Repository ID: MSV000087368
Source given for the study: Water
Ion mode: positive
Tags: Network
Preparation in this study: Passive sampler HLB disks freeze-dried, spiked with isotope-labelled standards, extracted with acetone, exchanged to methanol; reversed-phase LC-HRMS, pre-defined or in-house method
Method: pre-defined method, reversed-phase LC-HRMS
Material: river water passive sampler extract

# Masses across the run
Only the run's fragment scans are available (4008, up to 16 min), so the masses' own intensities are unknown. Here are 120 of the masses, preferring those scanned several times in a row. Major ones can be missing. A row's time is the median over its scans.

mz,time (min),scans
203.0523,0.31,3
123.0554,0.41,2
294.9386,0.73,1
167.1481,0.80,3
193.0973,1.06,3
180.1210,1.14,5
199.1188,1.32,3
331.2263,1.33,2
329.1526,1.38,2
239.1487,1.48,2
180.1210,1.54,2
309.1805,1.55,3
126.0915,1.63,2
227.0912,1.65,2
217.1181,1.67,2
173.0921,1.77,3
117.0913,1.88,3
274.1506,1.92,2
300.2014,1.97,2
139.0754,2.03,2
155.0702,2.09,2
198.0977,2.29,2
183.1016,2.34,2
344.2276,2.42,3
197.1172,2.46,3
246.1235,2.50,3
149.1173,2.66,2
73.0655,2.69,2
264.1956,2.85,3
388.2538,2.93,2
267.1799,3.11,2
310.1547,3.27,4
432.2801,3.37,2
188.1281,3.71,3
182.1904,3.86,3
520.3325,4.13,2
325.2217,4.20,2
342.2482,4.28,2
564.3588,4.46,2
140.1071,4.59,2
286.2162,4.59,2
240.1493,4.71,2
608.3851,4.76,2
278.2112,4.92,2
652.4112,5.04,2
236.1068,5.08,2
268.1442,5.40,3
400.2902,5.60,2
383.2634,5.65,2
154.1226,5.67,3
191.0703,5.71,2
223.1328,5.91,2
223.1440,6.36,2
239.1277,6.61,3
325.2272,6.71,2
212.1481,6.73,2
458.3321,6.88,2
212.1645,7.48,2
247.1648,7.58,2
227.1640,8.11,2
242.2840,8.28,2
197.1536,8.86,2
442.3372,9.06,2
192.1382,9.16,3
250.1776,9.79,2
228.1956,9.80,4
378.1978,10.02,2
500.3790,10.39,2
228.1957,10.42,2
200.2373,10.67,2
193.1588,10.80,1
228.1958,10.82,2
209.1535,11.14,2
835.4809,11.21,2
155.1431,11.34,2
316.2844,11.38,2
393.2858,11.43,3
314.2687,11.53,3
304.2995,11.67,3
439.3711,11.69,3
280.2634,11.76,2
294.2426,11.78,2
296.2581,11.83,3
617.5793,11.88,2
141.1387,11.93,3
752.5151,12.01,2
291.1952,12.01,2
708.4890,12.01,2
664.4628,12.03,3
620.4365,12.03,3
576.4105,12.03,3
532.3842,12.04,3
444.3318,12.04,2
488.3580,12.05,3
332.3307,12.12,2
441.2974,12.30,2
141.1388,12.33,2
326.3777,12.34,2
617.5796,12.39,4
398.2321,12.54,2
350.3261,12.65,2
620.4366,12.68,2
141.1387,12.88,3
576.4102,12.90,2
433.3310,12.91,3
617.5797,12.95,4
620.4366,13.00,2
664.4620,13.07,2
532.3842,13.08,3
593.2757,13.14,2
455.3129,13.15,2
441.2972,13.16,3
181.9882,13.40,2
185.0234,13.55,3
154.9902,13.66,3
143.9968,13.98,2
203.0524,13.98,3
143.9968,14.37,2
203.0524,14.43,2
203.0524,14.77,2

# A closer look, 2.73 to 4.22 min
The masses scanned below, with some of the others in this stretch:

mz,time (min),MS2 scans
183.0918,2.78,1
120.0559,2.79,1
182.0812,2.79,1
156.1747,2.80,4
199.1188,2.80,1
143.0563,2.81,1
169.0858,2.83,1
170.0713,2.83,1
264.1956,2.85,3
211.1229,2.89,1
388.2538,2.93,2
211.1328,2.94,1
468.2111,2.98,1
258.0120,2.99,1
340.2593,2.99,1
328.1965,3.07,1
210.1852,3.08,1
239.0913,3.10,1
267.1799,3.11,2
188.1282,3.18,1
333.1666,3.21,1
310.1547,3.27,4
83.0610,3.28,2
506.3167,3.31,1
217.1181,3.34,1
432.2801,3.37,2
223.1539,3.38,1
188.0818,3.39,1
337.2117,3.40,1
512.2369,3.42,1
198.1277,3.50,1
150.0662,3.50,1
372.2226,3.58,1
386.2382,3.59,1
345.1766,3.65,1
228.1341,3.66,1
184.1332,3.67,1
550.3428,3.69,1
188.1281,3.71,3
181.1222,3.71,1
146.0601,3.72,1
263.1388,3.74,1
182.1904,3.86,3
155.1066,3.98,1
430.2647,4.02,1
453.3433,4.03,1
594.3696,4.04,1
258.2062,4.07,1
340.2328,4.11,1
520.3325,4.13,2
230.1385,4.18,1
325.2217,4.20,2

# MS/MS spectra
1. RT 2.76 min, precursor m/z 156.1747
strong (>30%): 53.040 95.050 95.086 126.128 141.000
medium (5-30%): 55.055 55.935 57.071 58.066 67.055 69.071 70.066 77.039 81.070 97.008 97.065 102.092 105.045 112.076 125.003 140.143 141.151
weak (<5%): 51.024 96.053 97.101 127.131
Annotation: Tentative composition C10H22N+. Much of the strong signal is not assigned to this ion.

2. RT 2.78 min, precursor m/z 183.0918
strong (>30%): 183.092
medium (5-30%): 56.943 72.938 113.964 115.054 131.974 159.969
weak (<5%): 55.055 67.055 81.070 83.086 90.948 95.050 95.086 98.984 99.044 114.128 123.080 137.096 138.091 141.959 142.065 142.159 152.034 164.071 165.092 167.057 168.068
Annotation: Tentative composition C12H11N2+. This spectrum alone may not be enough to confirm it.

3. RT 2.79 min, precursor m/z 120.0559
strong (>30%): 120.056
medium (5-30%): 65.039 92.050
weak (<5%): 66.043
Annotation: Likely Benzotriazole, c1ccc2n[nH]nc2c1 (C6H5N3, [M+H]+). Confidence 0.71.
Peak formulas, by exact mass: m/z 65.039 C5H5+ (loss of CHN3); m/z 120.056 C6H6N3+ (precursor)
Chance of each structure for C6H5N3 [M+H]+: Benzotriazole, c1ccc2n[nH]nc2c1 (0.71); none of these (0.29)

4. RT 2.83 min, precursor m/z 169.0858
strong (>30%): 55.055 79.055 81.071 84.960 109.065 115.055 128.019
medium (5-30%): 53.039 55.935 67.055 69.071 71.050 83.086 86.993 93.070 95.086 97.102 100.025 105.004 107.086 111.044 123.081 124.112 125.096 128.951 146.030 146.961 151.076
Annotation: Ion C9H13O3+, likely [M+H]+ of C9H12O3; structure open. Confidence 1.00.
Peak formulas, by exact mass: m/z 53.039 C4H5+ (loss of C5H8O3); m/z 55.055 C4H7+ (loss of C5H6O3); m/z 67.055 C5H7+ (loss of C4H6O3); m/z 69.071 C5H9+ (loss of C4H4O3); m/z 71.050 C4H7O+ (loss of C5H6O2); m/z 79.055 C6H7+ (loss of C3H6O3); m/z 81.071 C6H9+ (loss of C3H4O3); m/z 83.086 C6H11+ (loss of C3H2O3); m/z 93.070 C7H9+ (loss of C2H4O3); m/z 95.086 C7H11+ (loss of C2H2O3); m/z 97.102 C7H13+ (loss of C2O3); m/z 107.086 C8H11+ (loss of CH2O3); m/z 109.065 C7H9O+ (loss of C2H4O2); m/z 111.044 C6H7O2+ (loss of C3H6O); m/z 115.055 C9H7+ (loss of 3 H2O); m/z 123.081 C8H11O+ (loss of CH2O2); m/z 125.096 C8H13O+ (loss of CO2); m/z 151.076 C9H11O2+ (loss of H2O)

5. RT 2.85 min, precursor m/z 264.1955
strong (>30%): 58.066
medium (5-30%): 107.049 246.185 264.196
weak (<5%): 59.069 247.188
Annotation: Desvenlafaxine, CN(C)CC(c1ccc(O)cc1)C1(O)CCCCC1; C16H25NO2, [M+H]+. No standard was run. Confidence 0.93. Class: Organooxygen compounds.
Peak formulas, by exact mass: m/z 58.066 C3H8N+ dimethyliminium; m/z 107.049 C7H7O+ (loss of C9H19NO); m/z 246.185 C16H24NO+ (loss of H2O); m/z 264.196 C16H26NO2+ (precursor)
Chance of each structure for C16H25NO2 [M+H]+: Desvenlafaxine, CN(C)CC(c1ccc(O)cc1)C1(O)CCCCC1 (0.93); none of these (0.07)

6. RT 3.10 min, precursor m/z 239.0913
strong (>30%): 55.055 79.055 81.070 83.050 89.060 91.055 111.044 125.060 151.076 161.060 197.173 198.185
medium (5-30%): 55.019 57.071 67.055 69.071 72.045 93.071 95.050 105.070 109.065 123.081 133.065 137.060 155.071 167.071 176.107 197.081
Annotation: Ion C12H15O5+, likely [M+H]+ of C12H14O5; structure open. Confidence 0.97.
Peak formulas, by exact mass: m/z 55.019 C3H3O+ (loss of C9H12O4); m/z 55.055 C4H7+ (loss of C8H8O5); m/z 57.071 C4H9+ (loss of C8H6O5); m/z 67.055 C5H7+ (loss of C7H8O5); m/z 69.071 C5H9+ (loss of C7H6O5); m/z 79.055 C6H7+ (loss of C6H8O5); m/z 81.070 C6H9+ (loss of C6H6O5); m/z 83.050 C5H7O+ (loss of C7H8O4); m/z 89.060 C4H9O2+ (loss of C8H6O3); m/z 91.055 C7H7+ (loss of C5H8O5); m/z 93.071 C7H9+ (loss of C5H6O5); m/z 95.050 C6H7O+ (loss of C6H8O4); m/z 105.070 C8H9+ (loss of C4H6O5); m/z 109.065 C7H9O+ (loss of C5H6O4); m/z 111.044 C6H7O2+ (loss of C6H8O3); m/z 123.081 C8H11O+ (loss of C4H4O4); m/z 125.060 C7H9O2+ (loss of C5H6O3); m/z 133.065 C9H9O+ (loss of C3H6O4); m/z 137.060 C8H9O2+ (loss of C4H6O3); m/z 151.076 C9H11O2+ (loss of C3H4O3); m/z 155.071 C8H11O3+ (loss of C4H4O2); m/z 161.060 C10H9O2+ (loss of C2H6O3); m/z 167.071 C9H11O3+ (loss of C3H4O2); m/z 197.081 C10H13O4+ (loss of C2H2O)

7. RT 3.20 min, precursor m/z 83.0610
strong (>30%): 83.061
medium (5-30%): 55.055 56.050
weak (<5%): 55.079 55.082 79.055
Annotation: Precursor loses HCN to 56.050.

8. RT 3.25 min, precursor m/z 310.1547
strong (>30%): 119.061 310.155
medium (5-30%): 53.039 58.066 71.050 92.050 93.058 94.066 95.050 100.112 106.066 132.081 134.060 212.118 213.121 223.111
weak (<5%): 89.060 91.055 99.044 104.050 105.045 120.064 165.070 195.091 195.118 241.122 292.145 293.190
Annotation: Ion C18H20N3O2+, likely [M+H]+ of C18H19N3O2; structure open. Confidence 0.94.
Peak formulas, by exact mass: m/z 53.039 C4H5+; m/z 58.066 C3H8N+; m/z 71.050 C4H7O+; m/z 91.055 C7H7+; m/z 92.050 C6H6N+; m/z 93.058 C6H7N+•; m/z 94.066 C6H8N+; m/z 95.050 C6H7O+; m/z 99.044 C5H7O2+; m/z 100.112 C6H14N+; m/z 105.045 C6H5N2+; m/z 106.066 C7H8N+; m/z 119.061 C7H7N2+ (loss of C11H13NO2); m/z 132.081 C9H10N+ (loss of C9H10N2O2); m/z 134.060 C8H8NO+ (loss of C10H12N2O); m/z 195.091 C13H11N2+ (loss of C5H9NO2); m/z 212.118 C13H14N3+ (loss of C5H6O2); m/z 223.111 C14H13N3+•; m/z 292.145 C18H18N3O+ (loss of H2O); m/z 310.155 C18H20N3O2+ (precursor)

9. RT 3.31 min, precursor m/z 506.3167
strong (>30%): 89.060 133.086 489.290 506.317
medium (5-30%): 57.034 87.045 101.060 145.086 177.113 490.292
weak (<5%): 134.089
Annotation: Ion C21H48NO12+, likely [M+NH4]+ of C21H44O12; structure open. Confidence 0.97.
Peak formulas, by exact mass: m/z 57.034 C3H5O+; m/z 87.045 C4H7O2+; m/z 89.060 C4H9O2+; m/z 101.060 C5H9O2+; m/z 133.086 C6H13O3+; m/z 145.086 C7H13O3+; m/z 177.113 C8H17O4+; m/z 506.317 C21H48NO12+ (precursor)
Chance of each structure for C21H44O12 [M+NH4]+: OCCOCCOCCOCCOCCOCC(O)COCCOCCOCCOCCO (in silico) (0.06); OCCOCCOCCOCCOCCOCCOCC(O)COCCOCCOCCO (in silico) (0.06); none of these (0.88)

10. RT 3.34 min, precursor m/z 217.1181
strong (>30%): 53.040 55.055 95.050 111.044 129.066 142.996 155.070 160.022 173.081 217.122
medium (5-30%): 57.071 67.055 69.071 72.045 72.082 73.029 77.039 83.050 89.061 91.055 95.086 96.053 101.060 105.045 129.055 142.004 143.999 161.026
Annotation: By mass alone: 173.081 C8H13O4+, 155.070 C8H11O3+, 129.066 C5H9N2O2+, 129.055 C6H9O3+, 111.044 C6H7O2+, 101.060 C5H9O2+, 95.050 C6H7O+.

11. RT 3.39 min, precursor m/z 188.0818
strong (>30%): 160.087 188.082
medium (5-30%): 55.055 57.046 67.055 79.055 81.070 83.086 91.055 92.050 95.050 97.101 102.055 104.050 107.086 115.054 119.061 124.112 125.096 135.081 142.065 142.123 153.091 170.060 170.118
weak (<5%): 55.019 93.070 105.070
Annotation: Ion C10H10N3O+, likely [M+H]+ of C10H9N3O; structure open. Confidence 0.97.
Peak formulas, by exact mass: m/z 55.019 C3H3O+ (loss of C7H7N3); m/z 55.055 C4H7+ (loss of C6H3N3O); m/z 57.046 C2H5N2+ (loss of C8H5NO); m/z 67.055 C5H7+ (loss of C5H3N3O); m/z 79.055 C6H7+ (loss of C4H3N3O); m/z 91.055 C7H7+ (loss of C3H3N3O); m/z 92.050 C6H6N+ (loss of C4H4N2O); m/z 93.070 C7H9+ (loss of C3HN3O); m/z 95.050 C6H7O+ (loss of C4H3N3); m/z 104.050 C7H6N+ (loss of C3H4N2O); m/z 105.070 C8H9+ (loss of C2HN3O); m/z 115.054 C9H7+ (loss of CH3N3O); m/z 119.061 C7H7N2+ (loss of C3H3NO); m/z 160.087 C9H10N3+ (loss of CO); m/z 188.082 C10H10N3O+ (precursor)
Chance of each structure for C10H9N3O [M+H]+: Metamitron-desamino, Cc1nnc(-c2ccccc2)c(=O)[nH]1 (0.13); none of these (0.87)

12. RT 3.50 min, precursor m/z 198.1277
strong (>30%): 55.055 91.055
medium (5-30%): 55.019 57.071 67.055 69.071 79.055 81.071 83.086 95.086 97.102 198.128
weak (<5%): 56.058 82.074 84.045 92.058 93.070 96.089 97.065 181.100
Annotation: Ion formula C14H16N+; adduct and structure open. Confidence 1.00.
Peak formulas, by exact mass: m/z 55.055 C4H7+ (loss of C10H9N); m/z 57.071 C4H9+ (loss of C10H7N); m/z 67.055 C5H7+ (loss of C9H9N); m/z 69.071 C5H9+ (loss of C9H7N); m/z 79.055 C6H7+ (loss of C8H9N); m/z 81.071 C6H9+ (loss of C8H7N); m/z 83.086 C6H11+ (loss of C8H5N); m/z 91.055 C7H7+ (loss of C7H9N); m/z 95.086 C7H11+ (loss of C7H5N); m/z 198.128 C14H16N+ (precursor)

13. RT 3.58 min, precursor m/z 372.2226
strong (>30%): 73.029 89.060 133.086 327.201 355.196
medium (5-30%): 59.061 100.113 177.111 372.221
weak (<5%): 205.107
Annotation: Ion C15H34NO9+, likely [M+NH4]+ of C15H30O9; structure open. Confidence 0.97. Class: Carboxylic acids and derivatives.
Peak formulas, by exact mass: m/z 73.029 C3H5O2+; m/z 89.060 C4H9O2+; m/z 133.086 C6H13O3+; m/z 327.201 C14H31O8+ (loss of CH3NO); m/z 355.196 C15H31O9+ (loss of NH3); m/z 372.221 C15H34NO9+ (precursor)
Chance of each structure for C15H30O9 [M+NH4]+: O=COCCOCCOCCOCCOCCOCCOCCO (in silico) (0.22); O=C(O)CCOCCOCCOCCOCCOCCOCCO (0.05); none of these (0.73)

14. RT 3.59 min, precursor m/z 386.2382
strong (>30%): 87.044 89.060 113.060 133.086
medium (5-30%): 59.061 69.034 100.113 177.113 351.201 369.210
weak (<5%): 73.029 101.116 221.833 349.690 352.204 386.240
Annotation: Ion C16H36NO9+, likely [M+NH4]+ of C16H32O9; structure open. Confidence 0.96.
Peak formulas, by exact mass: m/z 69.034 C4H5O+; m/z 87.044 C4H7O2+; m/z 89.060 C4H9O2+; m/z 113.060 C6H9O2+; m/z 133.086 C6H13O3+; m/z 177.113 C8H17O4+; m/z 351.201 C16H31O8+ (loss of H2O + NH3); m/z 386.240 C16H36NO9+ (precursor)

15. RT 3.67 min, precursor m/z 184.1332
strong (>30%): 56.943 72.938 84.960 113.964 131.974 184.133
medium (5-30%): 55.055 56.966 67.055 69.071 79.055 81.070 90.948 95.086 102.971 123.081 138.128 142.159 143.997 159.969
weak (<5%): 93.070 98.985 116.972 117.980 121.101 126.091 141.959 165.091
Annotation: Tentative composition C10H18NO2+. Much of the strong signal is not assigned to this ion.

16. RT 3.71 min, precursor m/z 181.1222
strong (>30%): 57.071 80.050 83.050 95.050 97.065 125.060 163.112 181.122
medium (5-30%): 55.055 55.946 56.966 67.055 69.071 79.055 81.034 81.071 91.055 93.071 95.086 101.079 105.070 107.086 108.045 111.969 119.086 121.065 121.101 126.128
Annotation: Ion C11H17O2+, likely [M+H]+ of C11H16O2; structure open. Confidence 0.91.
Peak formulas, by exact mass: m/z 55.055 C4H7+ (loss of C7H10O2); m/z 57.071 C4H9+ (loss of C7H8O2); m/z 67.055 C5H7+ (loss of C6H10O2); m/z 69.071 C5H9+ (loss of C6H8O2); m/z 79.055 C6H7+ (loss of C5H10O2); m/z 81.034 C5H5O+ (loss of C6H12O); m/z 81.071 C6H9+ (loss of C5H8O2); m/z 83.050 C5H7O+ (loss of C6H10O); m/z 91.055 C7H7+ (loss of C4H10O2); m/z 93.071 C7H9+ (loss of C4H8O2); m/z 95.050 C6H7O+ (loss of C5H10O); m/z 95.086 C7H11+ (loss of C4H6O2); m/z 97.065 C6H9O+ (loss of C5H8O); m/z 105.070 C8H9+ (loss of C3H8O2); m/z 107.086 C8H11+ (loss of C3H6O2); m/z 119.086 C9H11+ (loss of C2H6O2); m/z 121.065 C8H9O+ (loss of C3H8O); m/z 121.101 C9H13+ (loss of C2H4O2); m/z 125.060 C7H9O2+ (loss of C4H8); m/z 163.112 C11H15O+ (loss of H2O); m/z 181.122 C11H17O2+ (precursor)

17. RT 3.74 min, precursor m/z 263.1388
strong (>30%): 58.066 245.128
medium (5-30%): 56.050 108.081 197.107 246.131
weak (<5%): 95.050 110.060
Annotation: Ion formula C14H19N2O3+; adduct and structure open. Confidence 0.95.
Peak formulas, by exact mass: m/z 56.050 C3H6N+; m/z 58.066 C3H8N+; m/z 95.050 C6H7O+ (loss of C8H12N2O2); m/z 108.081 C7H10N+ (loss of C7H9NO3); m/z 197.107 C13H13N2+; m/z 245.128 C14H17N2O2+ (loss of H2O)

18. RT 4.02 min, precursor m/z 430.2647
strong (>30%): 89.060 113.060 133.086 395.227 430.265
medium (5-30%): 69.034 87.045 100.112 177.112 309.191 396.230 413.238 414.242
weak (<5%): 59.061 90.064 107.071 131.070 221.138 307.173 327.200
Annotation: Ion C18H40NO10+, likely [M+NH4]+ of C18H36O10; structure open. Confidence 0.94.
Peak formulas, by exact mass: m/z 69.034 C4H5O+; m/z 87.045 C4H7O2+; m/z 89.060 C4H9O2+; m/z 113.060 C6H9O2+; m/z 133.086 C6H13O3+; m/z 177.112 C8H17O4+; m/z 309.191 C14H29O7+ (loss of C4H11NO3); m/z 395.227 C18H35O9+ (loss of H2O + NH3); m/z 430.265 C18H40NO10+ (precursor)
Chance of each structure for C18H36O10 [M+NH4]+: O=C(O)CCCOCCOCCOCCOCCOCCOCCOCCO (in silico) (0.08); COC(=O)CCOCCOCCOCCOCCOCCOCCOCCO (0.08); O=CCOCCOCCOCCOCCOCCOCCOCCOCCO (in silico) (0.04); none of these (0.80)

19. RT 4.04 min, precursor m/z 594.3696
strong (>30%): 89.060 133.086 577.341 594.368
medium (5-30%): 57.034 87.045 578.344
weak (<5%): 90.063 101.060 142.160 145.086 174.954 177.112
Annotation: Ion C25H56NO14+, likely [M+NH4]+ of C25H52O14; structure open. Confidence 0.94. Class: Glycerolipids.
Peak formulas, by exact mass: m/z 57.034 C3H5O+; m/z 87.045 C4H7O2+; m/z 89.060 C4H9O2+; m/z 101.060 C5H9O2+; m/z 133.086 C6H13O3+; m/z 177.112 C8H17O4+; m/z 594.368 C25H56NO14+ (precursor)
Chance of each structure for C25H52O14 [M+NH4]+: OCCOCCOCCOCCOCCOCCOCC(O)COCCOCCOCCOCCOCCO (in silico) (0.07); OCCOCCOCCOCCOCCOCCOCCOCCOCCOCCOCCOCC(O)CO (in silico) (0.05); COC(O)COCCOCCOCCOCCOCCOCCOCCOCCOCCOCCOCCO (0.04); OCCOCCOCCOCCOCCOCCOCCOCC(O)COCCOCCOCCOCCO (in silico) (0.03); none of these (0.81)

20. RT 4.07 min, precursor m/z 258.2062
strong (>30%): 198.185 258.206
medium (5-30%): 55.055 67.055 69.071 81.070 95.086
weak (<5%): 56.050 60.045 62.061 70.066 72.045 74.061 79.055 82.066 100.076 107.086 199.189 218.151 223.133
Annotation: Ion formula C14H28NO3+; adduct and structure open. Confidence 0.99.
Peak formulas, by exact mass: m/z 55.055 C4H7+; m/z 60.045 C2H6NO+ (loss of C12H22O2); m/z 62.061 C2H8NO+ (loss of C12H20O2); m/z 67.055 C5H7+ (loss of C9H21NO3); m/z 69.071 C5H9+ (loss of C9H19NO3); m/z 70.066 C4H8N+ (loss of C10H20O3); m/z 72.045 C3H6NO+ (loss of C11H22O2); m/z 74.061 C3H8NO+ (loss of C11H20O2); m/z 81.070 C6H9+ (loss of C8H19NO3); m/z 95.086 C7H11+ (loss of C7H17NO3); m/z 100.076 C5H10NO+ (loss of C9H18O2); m/z 107.086 C8H11+; m/z 198.185 C12H24NO+ (loss of C2H4O2); m/z 258.206 C14H28NO3+ (precursor)

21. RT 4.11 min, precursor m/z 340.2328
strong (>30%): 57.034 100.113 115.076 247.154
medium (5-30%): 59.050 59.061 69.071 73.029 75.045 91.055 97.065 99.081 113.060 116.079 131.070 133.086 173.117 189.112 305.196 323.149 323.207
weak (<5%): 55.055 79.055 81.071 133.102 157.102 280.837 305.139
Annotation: Ion formula C15H34NO7+; adduct and structure open. Confidence 0.99.
Peak formulas, by exact mass: m/z 55.055 C4H7+; m/z 57.034 C3H5O+; m/z 59.050 C3H7O+; m/z 69.071 C5H9+; m/z 73.029 C3H5O2+; m/z 75.045 C3H7O2+; m/z 81.071 C6H9+; m/z 91.055 C7H7+; m/z 97.065 C6H9O+; m/z 99.081 C6H11O+; m/z 113.060 C6H9O2+; m/z 115.076 C6H11O2+; m/z 131.070 C6H11O3+; m/z 133.086 C6H13O3+; m/z 157.102 C12H13+; m/z 173.117 C9H17O3+; m/z 247.154 C12H23O5+; m/z 323.207 C15H31O7+ (loss of NH3)

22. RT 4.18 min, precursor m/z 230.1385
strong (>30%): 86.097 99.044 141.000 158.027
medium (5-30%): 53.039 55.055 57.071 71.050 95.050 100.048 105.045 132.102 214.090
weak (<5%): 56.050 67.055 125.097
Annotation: Ion C11H20NO4+, likely [M+H]+ of C11H19NO4; structure open. Confidence 0.92. Class: Carboxylic acids and derivatives.
Peak formulas, by exact mass: m/z 53.039 C4H5+ (loss of C7H15NO4); m/z 55.055 C4H7+ (loss of C7H13NO4); m/z 57.071 C4H9+ (loss of C7H11NO4); m/z 71.050 C4H7O+ (loss of C7H13NO3); m/z 86.097 C5H12N+ (loss of C6H8O4); m/z 95.050 C6H7O+ (loss of C5H13NO3); m/z 99.044 C5H7O2+ (loss of C6H13NO2); m/z 132.102 C6H14NO2+ (loss of C5H6O2)
Chance of each structure for C11H19NO4 [M+H]+: 4-methyl-2-(4-oxopentanoylamino)pentanoic acid, CC(=O)CCC(=O)NC(CC(C)C)C(=O)O (0.35); none of these (0.65)

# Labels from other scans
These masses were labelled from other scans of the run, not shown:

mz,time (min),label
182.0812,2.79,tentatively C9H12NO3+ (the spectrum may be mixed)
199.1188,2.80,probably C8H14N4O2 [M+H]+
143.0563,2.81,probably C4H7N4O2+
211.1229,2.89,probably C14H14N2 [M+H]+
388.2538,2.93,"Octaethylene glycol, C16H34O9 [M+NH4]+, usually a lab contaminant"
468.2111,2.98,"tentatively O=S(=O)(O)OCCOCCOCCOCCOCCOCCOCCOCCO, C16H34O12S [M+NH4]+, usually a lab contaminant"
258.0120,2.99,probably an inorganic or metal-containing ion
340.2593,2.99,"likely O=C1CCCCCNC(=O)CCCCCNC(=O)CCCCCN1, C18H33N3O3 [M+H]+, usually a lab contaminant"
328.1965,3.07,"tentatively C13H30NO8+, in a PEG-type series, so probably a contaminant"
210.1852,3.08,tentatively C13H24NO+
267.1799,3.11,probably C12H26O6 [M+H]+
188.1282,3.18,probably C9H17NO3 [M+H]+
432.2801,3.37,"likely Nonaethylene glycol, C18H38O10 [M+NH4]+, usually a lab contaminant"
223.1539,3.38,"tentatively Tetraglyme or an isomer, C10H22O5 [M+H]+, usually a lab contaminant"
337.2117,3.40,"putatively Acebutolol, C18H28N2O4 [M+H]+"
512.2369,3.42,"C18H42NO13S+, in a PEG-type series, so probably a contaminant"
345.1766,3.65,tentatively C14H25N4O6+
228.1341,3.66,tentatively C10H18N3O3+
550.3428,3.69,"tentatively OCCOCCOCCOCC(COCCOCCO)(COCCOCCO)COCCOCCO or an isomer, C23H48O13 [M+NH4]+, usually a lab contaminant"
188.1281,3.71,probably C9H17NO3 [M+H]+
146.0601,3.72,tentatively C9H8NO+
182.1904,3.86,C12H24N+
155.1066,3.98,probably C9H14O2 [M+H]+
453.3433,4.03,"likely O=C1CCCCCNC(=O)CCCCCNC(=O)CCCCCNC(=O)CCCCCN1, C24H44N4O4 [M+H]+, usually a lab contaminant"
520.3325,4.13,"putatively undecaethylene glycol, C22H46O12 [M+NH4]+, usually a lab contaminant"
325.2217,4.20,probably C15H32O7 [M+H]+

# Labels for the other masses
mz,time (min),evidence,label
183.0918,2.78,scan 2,tentatively C12H11N2+
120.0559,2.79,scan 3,"likely Benzotriazole, C6H5N3 [M+H]+, usually a lab contaminant"
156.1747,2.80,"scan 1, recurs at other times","tentatively C10H22N+ (the spectrum may be mixed) (perhaps background, or a peak's tail)"
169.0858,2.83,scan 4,probably C9H12O3 [M+H]+
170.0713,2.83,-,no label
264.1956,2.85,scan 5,"Desvenlafaxine, C16H25NO2 [M+H]+"
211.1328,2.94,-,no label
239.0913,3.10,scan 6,probably C12H14O5 [M+H]+
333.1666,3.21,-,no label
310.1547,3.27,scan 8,probably C18H19N3O2 [M+H]+
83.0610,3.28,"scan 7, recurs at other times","no label (perhaps background, or a peak's tail)"
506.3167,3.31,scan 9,"probably C21H44O12 [M+NH4]+, in a PEG-type series, so probably a contaminant"
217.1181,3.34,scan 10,no label
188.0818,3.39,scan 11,probably C10H9N3O [M+H]+
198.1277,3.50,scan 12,C14H16N+
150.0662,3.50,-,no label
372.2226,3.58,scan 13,"probably C15H30O9 [M+NH4]+, in a PEG-type series, so probably a contaminant"
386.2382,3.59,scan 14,"probably C16H32O9 [M+NH4]+, in a PEG-type series, so probably a contaminant"
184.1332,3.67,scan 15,tentatively C10H18NO2+ (the spectrum may be mixed)
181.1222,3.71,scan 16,probably C11H16O2 [M+H]+
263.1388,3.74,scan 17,C14H19N2O3+
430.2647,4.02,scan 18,"probably C18H36O10 [M+NH4]+, in a PEG-type series, so probably a contaminant"
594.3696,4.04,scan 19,"probably C25H52O14 [M+NH4]+, in a PEG-type series, so probably a contaminant"
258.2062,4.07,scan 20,C14H28NO3+
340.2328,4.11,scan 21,C15H34NO7+
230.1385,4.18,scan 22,probably C11H19NO4 [M+H]+